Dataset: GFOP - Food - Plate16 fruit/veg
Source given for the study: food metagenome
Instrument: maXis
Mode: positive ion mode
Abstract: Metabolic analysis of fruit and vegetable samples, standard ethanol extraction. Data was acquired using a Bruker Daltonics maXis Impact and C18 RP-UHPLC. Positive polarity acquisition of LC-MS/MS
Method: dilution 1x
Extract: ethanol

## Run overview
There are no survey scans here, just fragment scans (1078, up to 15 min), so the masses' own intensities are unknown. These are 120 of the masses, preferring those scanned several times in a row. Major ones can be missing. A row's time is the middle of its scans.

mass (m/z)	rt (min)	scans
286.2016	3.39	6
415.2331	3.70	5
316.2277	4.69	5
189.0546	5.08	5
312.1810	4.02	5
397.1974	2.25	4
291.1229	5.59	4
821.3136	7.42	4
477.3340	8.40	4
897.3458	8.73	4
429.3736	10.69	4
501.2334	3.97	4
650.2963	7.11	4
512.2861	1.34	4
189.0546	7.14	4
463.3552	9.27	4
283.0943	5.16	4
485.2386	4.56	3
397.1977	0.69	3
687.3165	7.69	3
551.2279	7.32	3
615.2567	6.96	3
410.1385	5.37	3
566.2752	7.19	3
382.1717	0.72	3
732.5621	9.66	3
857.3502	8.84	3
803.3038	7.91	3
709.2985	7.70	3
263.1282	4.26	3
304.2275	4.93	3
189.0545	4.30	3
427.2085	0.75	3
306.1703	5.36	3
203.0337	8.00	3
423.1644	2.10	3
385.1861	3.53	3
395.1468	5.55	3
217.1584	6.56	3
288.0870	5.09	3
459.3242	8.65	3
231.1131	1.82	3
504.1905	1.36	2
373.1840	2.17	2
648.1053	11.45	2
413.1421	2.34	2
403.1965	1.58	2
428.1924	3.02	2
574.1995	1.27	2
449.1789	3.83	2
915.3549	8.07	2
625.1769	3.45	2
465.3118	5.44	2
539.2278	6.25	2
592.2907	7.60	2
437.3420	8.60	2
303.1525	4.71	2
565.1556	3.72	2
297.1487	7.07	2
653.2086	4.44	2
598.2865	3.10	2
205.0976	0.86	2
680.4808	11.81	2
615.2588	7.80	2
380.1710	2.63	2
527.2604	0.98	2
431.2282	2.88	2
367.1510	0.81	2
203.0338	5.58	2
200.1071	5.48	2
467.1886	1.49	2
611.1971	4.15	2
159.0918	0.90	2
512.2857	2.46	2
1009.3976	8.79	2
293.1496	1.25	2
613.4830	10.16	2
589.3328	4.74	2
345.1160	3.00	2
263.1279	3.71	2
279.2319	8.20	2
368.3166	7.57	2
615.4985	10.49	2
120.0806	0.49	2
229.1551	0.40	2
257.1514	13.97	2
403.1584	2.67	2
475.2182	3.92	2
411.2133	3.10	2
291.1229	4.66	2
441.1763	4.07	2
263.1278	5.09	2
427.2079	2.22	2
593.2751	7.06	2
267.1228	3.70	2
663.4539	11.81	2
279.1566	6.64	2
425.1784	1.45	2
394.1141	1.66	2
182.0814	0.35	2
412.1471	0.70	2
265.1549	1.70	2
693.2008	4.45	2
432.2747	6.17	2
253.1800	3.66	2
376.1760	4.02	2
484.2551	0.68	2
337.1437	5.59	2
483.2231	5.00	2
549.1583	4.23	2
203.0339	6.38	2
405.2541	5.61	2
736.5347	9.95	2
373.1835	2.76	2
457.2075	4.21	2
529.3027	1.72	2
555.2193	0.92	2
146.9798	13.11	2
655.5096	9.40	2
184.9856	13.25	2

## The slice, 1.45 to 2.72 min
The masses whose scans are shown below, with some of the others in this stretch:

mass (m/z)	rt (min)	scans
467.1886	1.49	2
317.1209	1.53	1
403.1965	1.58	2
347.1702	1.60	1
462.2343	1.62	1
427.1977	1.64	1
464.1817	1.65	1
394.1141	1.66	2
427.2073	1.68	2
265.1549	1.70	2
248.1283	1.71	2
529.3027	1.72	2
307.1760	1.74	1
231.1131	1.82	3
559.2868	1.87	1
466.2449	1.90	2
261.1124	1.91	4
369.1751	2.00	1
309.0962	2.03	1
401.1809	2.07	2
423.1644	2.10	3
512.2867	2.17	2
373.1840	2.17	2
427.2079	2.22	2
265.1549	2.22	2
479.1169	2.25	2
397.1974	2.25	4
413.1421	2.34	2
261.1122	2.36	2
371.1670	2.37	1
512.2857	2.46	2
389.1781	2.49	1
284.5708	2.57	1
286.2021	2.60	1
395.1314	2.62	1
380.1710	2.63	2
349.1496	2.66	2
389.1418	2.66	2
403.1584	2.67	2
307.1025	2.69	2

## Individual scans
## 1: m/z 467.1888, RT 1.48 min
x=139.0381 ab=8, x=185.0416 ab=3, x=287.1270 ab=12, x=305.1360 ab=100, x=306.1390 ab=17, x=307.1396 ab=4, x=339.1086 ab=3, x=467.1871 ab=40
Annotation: C21H32NaO10+; most likely C21H32O10 as [M+Na]+. No structure assigned. Estimated probability 0.98.
Peak formulas, by exact mass:
  467.1871 = C21H32NaO10+ (precursor)
  305.1360 = C15H22NaO5+
  139.0381 = C7H7O3+

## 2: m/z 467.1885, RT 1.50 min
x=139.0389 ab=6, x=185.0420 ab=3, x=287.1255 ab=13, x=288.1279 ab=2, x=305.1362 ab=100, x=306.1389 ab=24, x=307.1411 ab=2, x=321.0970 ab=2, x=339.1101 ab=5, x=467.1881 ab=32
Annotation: C21H32NaO10+; most likely C21H32O10 as [M+Na]+. No structure assigned. Estimated probability 0.98.
Peak formulas, by exact mass:
  467.1881 = C21H32NaO10+ (precursor)
  305.1362 = C15H22NaO5+
  287.1255 = C15H20NaO4+
  139.0389 = C7H7O3+

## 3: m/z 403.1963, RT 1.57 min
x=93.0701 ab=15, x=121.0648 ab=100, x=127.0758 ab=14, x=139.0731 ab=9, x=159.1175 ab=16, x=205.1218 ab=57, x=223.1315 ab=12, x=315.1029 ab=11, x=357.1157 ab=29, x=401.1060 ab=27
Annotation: C19H31O9+; most likely C19H30O9 as [M+H]+. No structure assigned. Estimated probability 0.79.
Peak formulas, by exact mass:
  205.1218 = C13H17O2+
  159.1175 = C12H15+
  127.0758 = C7H11O2+
  121.0648 = C8H9O+
  93.0701 = C7H9+

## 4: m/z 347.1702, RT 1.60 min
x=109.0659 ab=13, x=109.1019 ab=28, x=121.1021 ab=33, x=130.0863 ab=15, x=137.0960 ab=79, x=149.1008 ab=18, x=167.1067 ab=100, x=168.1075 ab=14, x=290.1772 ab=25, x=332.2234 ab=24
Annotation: Composition C16H27O8+; not identified further. Estimated probability 0.94.
Peak formulas, by exact mass:
  167.1067 = C10H15O2+
  137.0960 = C9H13O+
  109.1019 = C8H13+
Possible structures for C16H26O8 [M+H]+ (probability):
  Jasminoside B, CC1(C)CC(=O)C=C(COC2OC(CO)C(O)C(O)C2O)C1CO, p=0.13
  CC1=CCC(C(C)(O)COC2OC(CO)C(O)C(O)C2O)CC1=O, p=0.04
  CC1(C)CC(=O)C=C(COCC2OC(O)C(O)C(O)C2O)C1CO, p=0.03
  something else, p=0.80

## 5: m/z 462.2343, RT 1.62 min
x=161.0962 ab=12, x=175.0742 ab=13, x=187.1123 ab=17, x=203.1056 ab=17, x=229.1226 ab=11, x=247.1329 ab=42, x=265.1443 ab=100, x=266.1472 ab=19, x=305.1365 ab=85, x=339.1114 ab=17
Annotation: C21H36NO10+; most likely C21H32O10 as [M+NH4]+. No structure assigned.

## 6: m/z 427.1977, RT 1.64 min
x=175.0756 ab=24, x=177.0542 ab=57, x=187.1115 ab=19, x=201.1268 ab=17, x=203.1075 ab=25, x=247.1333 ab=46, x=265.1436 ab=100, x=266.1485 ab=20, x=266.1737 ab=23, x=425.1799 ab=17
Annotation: Tentative composition C21H31O9+. A better scan would help confirm this. Estimated probability 0.69.
Peak formulas, by exact mass:
  265.1436 = C15H21O4+
  247.1333 = C15H19O3+
  201.1268 = C14H17O+
  187.1115 = C13H15O+
  177.0542 = C10H9O3+
  175.0756 = C11H11O2+

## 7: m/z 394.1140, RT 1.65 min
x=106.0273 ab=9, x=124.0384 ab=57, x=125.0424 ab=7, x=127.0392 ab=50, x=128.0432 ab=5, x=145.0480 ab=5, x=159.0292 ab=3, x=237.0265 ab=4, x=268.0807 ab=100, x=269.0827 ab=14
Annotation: C18H20NO9+; most likely C18H19NO9 as [M+H]+. No structure assigned. Estimated probability 0.99.
Peak formulas, by exact mass:
  268.0807 = C12H14NO6+
  127.0392 = C6H7O3+
  124.0384 = C6H6NO2+
Possible structures for C18H19NO9 [M+H]+ (probability):
  Cc1occc(=O)c1OC1OC(COC(=O)c2cccnc2)C(O)C(O)C1O (in silico), p=0.23
  something else, p=0.77

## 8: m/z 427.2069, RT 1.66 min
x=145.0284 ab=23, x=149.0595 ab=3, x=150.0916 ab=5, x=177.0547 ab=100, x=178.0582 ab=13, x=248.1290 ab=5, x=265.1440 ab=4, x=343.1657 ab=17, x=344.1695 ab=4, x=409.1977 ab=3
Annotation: C20H31N2O8+; most likely C20H30N2O8 as [M+H]+. No structure assigned. Estimated probability 0.95. Class: Cinnamic acids and derivatives.
Peak formulas, by exact mass:
  343.1657 = C19H23N2O4+
  177.0547 = C10H9O3+
  150.0916 = C9H12NO+
  145.0284 = C9H5O2+
Possible structures for C20H30N2O8 [M+H]+ (probability):
  COc1cc(C=CC(=O)NCCCCNCC(=O)C(O)C(O)C(O)CO)ccc1O (in silico), p=0.21
  something else, p=0.79

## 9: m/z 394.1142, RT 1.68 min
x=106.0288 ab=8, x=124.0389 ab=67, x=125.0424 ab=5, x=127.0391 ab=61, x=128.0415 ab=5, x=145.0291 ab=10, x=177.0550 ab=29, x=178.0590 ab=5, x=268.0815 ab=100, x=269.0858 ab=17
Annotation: C18H20NO9+; most likely C18H19NO9 as [M+H]+. No structure assigned. Estimated probability 0.97.
Peak formulas, by exact mass:
  268.0815 = C12H14NO6+
  177.0550 = C10H9O3+
  145.0291 = C9H5O2+
  127.0391 = C6H7O3+
  124.0389 = C6H6NO2+
  106.0288 = C6H4NO+
Possible structures for C18H19NO9 [M+H]+ (probability):
  Cc1occc(=O)c1OC1OC(COC(=O)c2cccnc2)C(O)C(O)C1O (in silico), p=0.23
  something else, p=0.77

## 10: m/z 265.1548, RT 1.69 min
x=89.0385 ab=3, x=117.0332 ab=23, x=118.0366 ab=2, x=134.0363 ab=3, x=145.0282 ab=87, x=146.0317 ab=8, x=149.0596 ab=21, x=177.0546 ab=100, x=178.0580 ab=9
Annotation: Putatively Feruloylputrescine (C14H20N2O3, [M+H]+): COc1cc(C=CC(=O)NCCCCN)ccc1O Stereochemistry is not determined.
Peak formulas, by exact mass:
  177.0546 = C10H9O3+ feruloyl acylium
  149.0596 = C9H9O2+ (*C=Cc1ccc(O)c(OC)c1)
  145.0282 = C9H5O2+
  117.0332 = C8H5O+
  89.0385 = C7H5+

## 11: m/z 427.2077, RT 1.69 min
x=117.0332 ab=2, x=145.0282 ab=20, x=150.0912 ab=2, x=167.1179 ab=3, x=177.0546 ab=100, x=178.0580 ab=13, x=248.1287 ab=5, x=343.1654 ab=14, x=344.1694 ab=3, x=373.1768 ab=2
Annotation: C20H31N2O8+; most likely C20H30N2O8 as [M+H]+. No structure assigned. Estimated probability 0.95.
Peak formulas, by exact mass:
  343.1654 = C19H23N2O4+
  248.1287 = C14H18NO3+
  177.0546 = C10H9O3+
  145.0282 = C9H5O2+
Possible structures for C20H30N2O8 [M+H]+ (probability):
  COc1cc(C=CC(=O)NCCCCNCC(=O)C(O)C(O)C(O)CO)ccc1O (in silico), p=0.21
  something else, p=0.79

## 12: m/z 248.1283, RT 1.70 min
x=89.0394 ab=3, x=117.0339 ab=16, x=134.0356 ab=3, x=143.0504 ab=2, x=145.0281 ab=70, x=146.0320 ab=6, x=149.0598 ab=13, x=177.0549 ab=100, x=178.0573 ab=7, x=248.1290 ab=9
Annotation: Composition C14H18NO3+; not identified further. Estimated probability 1.00.
Peak formulas, by exact mass:
  248.1290 = C14H18NO3+ (precursor)
  177.0549 = C10H9O3+
  149.0598 = C9H9O2+
  145.0281 = C9H5O2+
  117.0339 = C8H5O+

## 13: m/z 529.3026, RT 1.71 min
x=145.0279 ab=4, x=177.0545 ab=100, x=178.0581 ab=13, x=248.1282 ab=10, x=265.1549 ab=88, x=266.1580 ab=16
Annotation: Appears at about the same time as scan 10, and the two masses fit one molecule, C14H20N2O3, as [M+H]+ there and [2M+H]+ here. That would make the ion C28H41N4O6+.
Peak formulas, by exact mass:
  265.1549 = C14H21N2O3+
  248.1282 = C14H18NO3+
  177.0545 = C10H9O3+
  145.0279 = C9H5O2+

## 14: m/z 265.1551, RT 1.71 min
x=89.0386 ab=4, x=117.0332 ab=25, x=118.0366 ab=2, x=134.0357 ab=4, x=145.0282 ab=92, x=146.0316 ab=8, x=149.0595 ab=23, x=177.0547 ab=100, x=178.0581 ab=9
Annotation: Neutral formula C14H20N2O3 ([M+H]+); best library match Feruloylputrescine, SMILES COc1cc(C=CC(=O)NCCCCN)ccc1O.
Peak formulas, by exact mass:
  177.0547 = C10H9O3+ feruloyl acylium
  149.0595 = C9H9O2+ (*C=Cc1ccc(O)c(OC)c1)
  145.0282 = C9H5O2+
  117.0332 = C8H5O+
  89.0386 = C7H5+

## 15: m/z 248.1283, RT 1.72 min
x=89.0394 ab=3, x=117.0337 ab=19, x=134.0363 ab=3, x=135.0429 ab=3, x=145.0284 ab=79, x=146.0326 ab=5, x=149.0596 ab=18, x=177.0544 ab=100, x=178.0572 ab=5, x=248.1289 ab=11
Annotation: Composition C14H18NO3+; not identified further. Estimated probability 1.00. Class: Cinnamic acids and derivatives.
Peak formulas, by exact mass:
  248.1289 = C14H18NO3+ (precursor)
  177.0544 = C10H9O3+
  149.0596 = C9H9O2+
  145.0284 = C9H5O2+
  117.0337 = C8H5O+

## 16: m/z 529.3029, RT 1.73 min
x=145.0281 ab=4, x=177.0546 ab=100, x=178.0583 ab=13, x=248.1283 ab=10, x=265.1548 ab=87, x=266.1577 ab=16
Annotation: Comes out with scan 10, and together they fit one molecule, C14H20N2O3, as [M+H]+ there and [2M+H]+ here. So this ion is probably C28H41N4O6+.
Peak formulas, by exact mass:
  265.1548 = C14H21N2O3+
  248.1283 = C14H18NO3+
  177.0546 = C10H9O3+

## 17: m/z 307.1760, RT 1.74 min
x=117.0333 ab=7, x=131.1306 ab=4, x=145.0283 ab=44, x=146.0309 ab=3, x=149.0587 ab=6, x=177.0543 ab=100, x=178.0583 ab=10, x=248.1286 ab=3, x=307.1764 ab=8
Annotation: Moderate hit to Feruloyl agmatine, COc1cc(C=CC(=O)NCCCCN=C(N)N)ccc1O; C15H22N4O3 as [M+H]+. The formula is firmer than the structure.
Peak formulas, by exact mass:
  307.1764 = C15H23N4O3+ (precursor)
  248.1286 = C14H18NO3+
  177.0543 = C10H9O3+
  149.0587 = C9H9O2+
  145.0283 = C9H5O2+
  117.0333 = C8H5O+

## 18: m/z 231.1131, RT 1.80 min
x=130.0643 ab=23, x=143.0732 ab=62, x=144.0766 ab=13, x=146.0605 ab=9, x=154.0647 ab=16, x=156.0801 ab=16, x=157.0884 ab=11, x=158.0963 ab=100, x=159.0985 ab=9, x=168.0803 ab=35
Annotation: Tetrahydroharman-3-carboxylic acid, C13H14N2O2, [M+H]+, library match (level 2). SMILES CC1NC(C(=O)O)Cc2c1[nH]c1ccccc21.
Peak formulas, by exact mass:
  168.0803 = C12H10N+
  158.0963 = C11H12N+
  157.0884 = C11H11N+•
  156.0801 = C11H10N+
  154.0647 = C11H8N+
  146.0605 = C9H8NO+
  143.0732 = C10H9N+•
  130.0643 = C9H8N+ indolylmethyl (quinolinium)

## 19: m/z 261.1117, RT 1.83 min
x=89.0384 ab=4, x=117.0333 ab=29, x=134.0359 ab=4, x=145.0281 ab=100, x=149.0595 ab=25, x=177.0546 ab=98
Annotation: Composition C15H17O4+; not identified further. Estimated probability 1.00.
Peak formulas, by exact mass:
  177.0546 = C10H9O3+
  149.0595 = C9H9O2+
  145.0281 = C9H5O2+
  117.0333 = C8H5O+
  89.0384 = C7H5+

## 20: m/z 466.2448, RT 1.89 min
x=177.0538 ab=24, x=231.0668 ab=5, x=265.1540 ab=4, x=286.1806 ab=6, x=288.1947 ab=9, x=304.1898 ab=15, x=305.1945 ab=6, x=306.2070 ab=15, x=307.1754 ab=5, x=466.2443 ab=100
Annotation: Losses from the precursor: C6H10O5 to 304.1898, C6H12O6 to 286.1806.

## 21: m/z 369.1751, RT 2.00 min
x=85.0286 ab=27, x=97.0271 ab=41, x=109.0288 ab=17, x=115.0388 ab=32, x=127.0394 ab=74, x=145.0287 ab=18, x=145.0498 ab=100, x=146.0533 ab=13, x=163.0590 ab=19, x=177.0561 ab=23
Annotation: Small ions: 127.0394 C6H7O3+, 115.0388 C5H7O3+, 109.0288 C6H5O2+, 85.0286 C4H5O2+.

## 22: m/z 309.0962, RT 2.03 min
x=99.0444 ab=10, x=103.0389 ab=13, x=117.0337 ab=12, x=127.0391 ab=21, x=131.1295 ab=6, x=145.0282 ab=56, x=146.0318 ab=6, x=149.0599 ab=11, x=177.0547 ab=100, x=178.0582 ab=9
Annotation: C15H17O7+; most likely C15H16O7 as [M+H]+. No structure assigned. Estimated probability 0.85.
Peak formulas, by exact mass:
  177.0547 = C10H9O3+
  149.0599 = C9H9O2+
  145.0282 = C9H5O2+
  127.0391 = C6H7O3+
  117.0337 = C8H5O+
  103.0389 = C4H7O3+
  99.0444 = C5H7O2+

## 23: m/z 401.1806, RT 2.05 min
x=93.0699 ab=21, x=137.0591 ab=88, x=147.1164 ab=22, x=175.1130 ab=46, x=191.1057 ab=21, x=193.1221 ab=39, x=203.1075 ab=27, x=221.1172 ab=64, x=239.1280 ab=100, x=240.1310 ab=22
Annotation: C19H29O9+; most likely C19H28O9 as [M+H]+. No structure assigned. Estimated probability 0.77.
Peak formulas, by exact mass:
  239.1280 = C13H19O4+
  221.1172 = C13H17O3+
  193.1221 = C12H17O2+
  191.1057 = C12H15O2+
  147.1164 = C11H15+
  137.0591 = C8H9O2+
  93.0699 = C7H9+

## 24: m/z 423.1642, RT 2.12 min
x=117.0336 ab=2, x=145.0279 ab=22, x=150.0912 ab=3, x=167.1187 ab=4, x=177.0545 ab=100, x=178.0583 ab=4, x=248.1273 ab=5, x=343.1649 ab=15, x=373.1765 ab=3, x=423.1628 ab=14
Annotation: Comes out with scan 23, and together they fit one molecule, C19H28O9, as [M+H]+ there and [M+Na]+ here. The ion is then C19H28NaO9+.
Peak formulas, by exact mass:
  423.1628 = C19H28NaO9+ (precursor)
  177.0545 = C10H9O3+
  145.0279 = C9H5O2+

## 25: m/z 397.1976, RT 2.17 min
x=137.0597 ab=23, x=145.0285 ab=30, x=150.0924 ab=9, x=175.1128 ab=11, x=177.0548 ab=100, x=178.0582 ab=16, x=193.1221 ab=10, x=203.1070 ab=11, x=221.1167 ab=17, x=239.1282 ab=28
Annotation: No confident match or formula.

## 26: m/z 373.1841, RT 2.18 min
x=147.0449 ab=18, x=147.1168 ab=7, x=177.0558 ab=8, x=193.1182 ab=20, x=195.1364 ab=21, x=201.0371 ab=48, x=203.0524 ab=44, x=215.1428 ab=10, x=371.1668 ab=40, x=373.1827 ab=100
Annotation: Tentative composition C16H30NaO8+. The call may need more than this one scan.

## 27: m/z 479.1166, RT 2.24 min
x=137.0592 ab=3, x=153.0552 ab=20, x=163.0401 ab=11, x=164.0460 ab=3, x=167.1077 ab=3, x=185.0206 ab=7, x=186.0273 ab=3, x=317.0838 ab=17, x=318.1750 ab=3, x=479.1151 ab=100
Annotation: [M+Na]+ of C20H24O12; probably apiosylskimmin, O=c1ccc2ccc(OC3OC(COC4OCC(O)(CO)C4O)C(O)C(O)C3O)cc2o1 or a near isomer. A better scan would help confirm this. Estimated probability 0.80.
Peak formulas, by exact mass:
  479.1151 = C20H24NaO12+ (precursor)
  317.0838 = C11H18NaO9+
  185.0206 = C9H6NaO3+
  153.0552 = C8H9O3+
  137.0592 = C8H9O2+
Possible structures for C20H24O12 [M+Na]+ (probability):
  apiosylskimmin, O=c1ccc2ccc(OC3OC(COC4OCC(O)(CO)C4O)C(O)C(O)C3O)cc2o1, p=0.43
  O=c1ccc2ccc(OC3OC(CO)C(O)C(O)C3OC3OCC(O)(CO)C3O)cc2o1, p=0.16
  O=c1ccc2ccc(OC3OC(COC4OCC(O)C(O)C4O)C(O)C(O)C3O)cc2o1, p=0.06
  something else, p=0.35

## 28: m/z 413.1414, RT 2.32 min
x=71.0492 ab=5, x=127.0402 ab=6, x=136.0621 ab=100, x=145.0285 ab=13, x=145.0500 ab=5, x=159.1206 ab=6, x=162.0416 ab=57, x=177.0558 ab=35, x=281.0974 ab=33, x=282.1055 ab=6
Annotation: Likely N6-Threonylcarbamoyladenosine, CC(O)C(NC(=O)Nc1ncnc2c1ncn2C1OC(CO)C(O)C1O)C(=O)O (C15H20N6O8, [M+H]+). Estimated probability 0.72.
Peak formulas, by exact mass:
  281.0974 = C9H17N2O8+
  162.0416 = C6H4N5O+
  145.0285 = C9H5O2+
  136.0621 = C5H6N5+ protonated adenine
  71.0492 = C4H7O+
Possible structures for C15H20N6O8 [M+H]+ (probability):
  N6-Threonylcarbamoyladenosine, CC(O)C(NC(=O)Nc1ncnc2c1ncn2C1OC(CO)C(O)C1O)C(=O)O, p=0.72
  something else, p=0.28

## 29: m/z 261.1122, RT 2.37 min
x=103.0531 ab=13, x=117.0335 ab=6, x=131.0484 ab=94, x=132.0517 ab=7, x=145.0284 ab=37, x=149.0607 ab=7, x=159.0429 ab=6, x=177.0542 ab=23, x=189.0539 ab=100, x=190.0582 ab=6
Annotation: Composition C15H17O4+; not identified further. Estimated probability 1.00.
Peak formulas, by exact mass:
  189.0539 = C11H9O3+
  177.0542 = C10H9O3+
  159.0429 = C10H7O2+
  145.0284 = C9H5O2+
  131.0484 = C9H7O+
  117.0335 = C8H5O+
  103.0531 = C8H7+

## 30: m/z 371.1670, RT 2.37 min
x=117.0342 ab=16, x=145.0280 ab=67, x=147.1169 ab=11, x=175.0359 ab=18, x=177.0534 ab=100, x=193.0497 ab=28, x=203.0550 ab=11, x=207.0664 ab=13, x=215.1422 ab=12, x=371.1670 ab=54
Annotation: Small ions: 147.1169 C11H15+.

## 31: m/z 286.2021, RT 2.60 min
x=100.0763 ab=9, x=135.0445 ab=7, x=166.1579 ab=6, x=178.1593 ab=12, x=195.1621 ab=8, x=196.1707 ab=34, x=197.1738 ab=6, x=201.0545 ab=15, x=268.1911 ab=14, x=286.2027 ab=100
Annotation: Losses from the precursor: H2O to 268.1911. Small ions: 100.0763 C5H10NO+.

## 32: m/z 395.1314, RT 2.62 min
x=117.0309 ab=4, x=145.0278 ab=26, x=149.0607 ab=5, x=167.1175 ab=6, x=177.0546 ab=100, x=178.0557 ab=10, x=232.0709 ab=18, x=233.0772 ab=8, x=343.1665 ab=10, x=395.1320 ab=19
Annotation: Tentative composition C15H19N6O7+. Another ion of the same compound would help confirm this. Estimated probability 0.51.
Peak formulas, by exact mass:
  395.1320 = C15H19N6O7+ (precursor)
  232.0709 = C11H10N3O3+
  177.0546 = C10H9O3+
  167.1175 = C9H15N2O+
  145.0278 = C9H5O2+

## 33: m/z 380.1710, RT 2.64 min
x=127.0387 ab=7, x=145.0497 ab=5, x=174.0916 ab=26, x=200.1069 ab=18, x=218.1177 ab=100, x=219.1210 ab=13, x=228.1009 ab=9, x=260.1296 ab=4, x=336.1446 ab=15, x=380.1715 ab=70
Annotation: C19H26NO7+; most likely C19H25NO7 as [M+H]+. No structure assigned. Estimated probability 0.97.
Peak formulas, by exact mass:
  380.1715 = C19H26NO7+ (precursor)
  336.1446 = C17H22NO6+
  228.1009 = C14H14NO2+
  218.1177 = C13H16NO2+
  200.1069 = C13H14NO+
  174.0916 = C11H12NO+
  145.0497 = C6H9O4+
  127.0387 = C6H7O3+

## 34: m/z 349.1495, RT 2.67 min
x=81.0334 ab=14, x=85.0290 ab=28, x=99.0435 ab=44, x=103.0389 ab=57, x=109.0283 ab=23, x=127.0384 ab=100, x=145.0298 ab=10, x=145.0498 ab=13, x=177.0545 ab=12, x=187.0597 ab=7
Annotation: Composition C15H25O9+; not identified further. Estimated probability 1.00.
Peak formulas, by exact mass:
  187.0597 = C8H11O5+
  177.0545 = C10H9O3+
  145.0498 = C6H9O4+
  127.0384 = C6H7O3+
  109.0283 = C6H5O2+
  103.0389 = C4H7O3+
  99.0435 = C5H7O2+
  85.0290 = C4H5O2+
  81.0334 = C5H5O+

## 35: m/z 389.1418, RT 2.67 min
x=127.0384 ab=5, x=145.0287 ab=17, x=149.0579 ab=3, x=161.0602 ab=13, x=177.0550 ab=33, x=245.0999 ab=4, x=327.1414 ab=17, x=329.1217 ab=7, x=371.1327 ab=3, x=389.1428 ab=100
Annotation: C15H26NaO10+; most likely C15H26O10 as [M+Na]+. No structure assigned. Estimated probability 0.96.
Peak formulas, by exact mass:
  389.1428 = C15H26NaO10+ (precursor)
  329.1217 = C15H21O8+
  327.1414 = C14H24NaO7+
  245.0999 = C9H18NaO6+
  177.0550 = C10H9O3+
  161.0602 = C10H9O2+
  149.0579 = C7H10NaO2+
  145.0287 = C9H5O2+
  127.0384 = C6H7O3+
Possible structures for C15H26O10 [M+Na]+ (probability):
  CC(C)OC1OC(COC(=O)CC(C)(O)CC(=O)O)C(O)C(O)C1O, p=0.21
  CC(C)OC1OC(CO)C(OC(=O)CC(C)(O)CC(=O)O)C(O)C1O, p=0.05
  something else, p=0.74

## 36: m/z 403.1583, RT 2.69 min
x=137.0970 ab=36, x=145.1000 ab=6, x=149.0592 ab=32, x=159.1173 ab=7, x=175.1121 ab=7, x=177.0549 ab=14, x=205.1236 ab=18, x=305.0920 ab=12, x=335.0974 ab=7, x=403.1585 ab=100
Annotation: Small ions: 159.1173 C12H15+.

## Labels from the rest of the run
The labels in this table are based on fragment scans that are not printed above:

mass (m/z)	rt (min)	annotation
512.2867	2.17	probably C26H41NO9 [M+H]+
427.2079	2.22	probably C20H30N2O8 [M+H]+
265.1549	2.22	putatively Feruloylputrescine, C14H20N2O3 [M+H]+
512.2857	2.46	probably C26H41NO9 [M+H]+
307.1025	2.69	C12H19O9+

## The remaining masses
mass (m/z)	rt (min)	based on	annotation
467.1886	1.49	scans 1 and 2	probably C21H32O10 [M+Na]+
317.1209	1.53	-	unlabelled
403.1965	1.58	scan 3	probably C19H30O9 [M+H]+
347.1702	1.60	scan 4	C16H27O8+
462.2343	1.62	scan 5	probably C21H32O10 [M+NH4]+
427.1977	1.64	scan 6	tentatively C21H31O9+
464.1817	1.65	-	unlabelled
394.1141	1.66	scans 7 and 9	probably C18H19NO9 [M+H]+
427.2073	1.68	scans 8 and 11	probably C20H30N2O8 [M+H]+
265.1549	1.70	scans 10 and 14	putatively Feruloylputrescine, C14H20N2O3 [M+H]+
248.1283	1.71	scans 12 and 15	C14H18NO3+
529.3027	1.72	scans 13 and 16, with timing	probably [2M+H]+ of the molecule that gives 265.1549 (putatively Feruloylputrescine)
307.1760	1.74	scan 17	tentatively Feruloyl agmatine or an isomer, C15H22N4O3 [M+H]+
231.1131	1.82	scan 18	putatively Tetrahydroharman-3-carboxylic acid, C13H14N2O2 [M+H]+
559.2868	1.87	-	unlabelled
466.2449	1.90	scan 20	unlabelled
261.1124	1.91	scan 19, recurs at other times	C15H17O4+ (perhaps background, or a peak's tail)
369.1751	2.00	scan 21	unlabelled
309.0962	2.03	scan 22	probably C15H16O7 [M+H]+
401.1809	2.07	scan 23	probably C19H28O9 [M+H]+
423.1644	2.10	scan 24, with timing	probably [M+Na]+ of the molecule that gives 401.1809 (C19H28O9)
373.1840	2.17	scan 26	tentatively C16H30NaO8+
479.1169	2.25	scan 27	likely apiosylskimmin or an isomer, C20H24O12 [M+Na]+
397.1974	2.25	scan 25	unlabelled
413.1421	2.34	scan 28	likely N6-Threonylcarbamoyladenosine, C15H20N6O8 [M+H]+
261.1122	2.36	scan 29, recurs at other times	C15H17O4+ (perhaps background, or a peak's tail)
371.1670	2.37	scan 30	unlabelled
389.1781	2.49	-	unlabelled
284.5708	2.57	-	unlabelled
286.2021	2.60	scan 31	unlabelled
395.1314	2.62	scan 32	tentatively C15H19N6O7+
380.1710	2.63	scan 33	probably C19H25NO7 [M+H]+
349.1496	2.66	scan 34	C15H25O9+
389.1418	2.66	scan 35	probably C15H26O10 [M+Na]+
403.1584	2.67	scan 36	unlabelled

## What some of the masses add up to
- At 1.70 min, 2 masses probably come from one molecule, putatively Feruloylputrescine (C14H20N2O3): 265.1549 [M+H]+ and 529.3027 [2M+H]+.
- At 2.07 min, 2 masses probably come from one molecule, C19H28O9: 401.1809 [M+H]+ and 423.1644 [M+Na]+.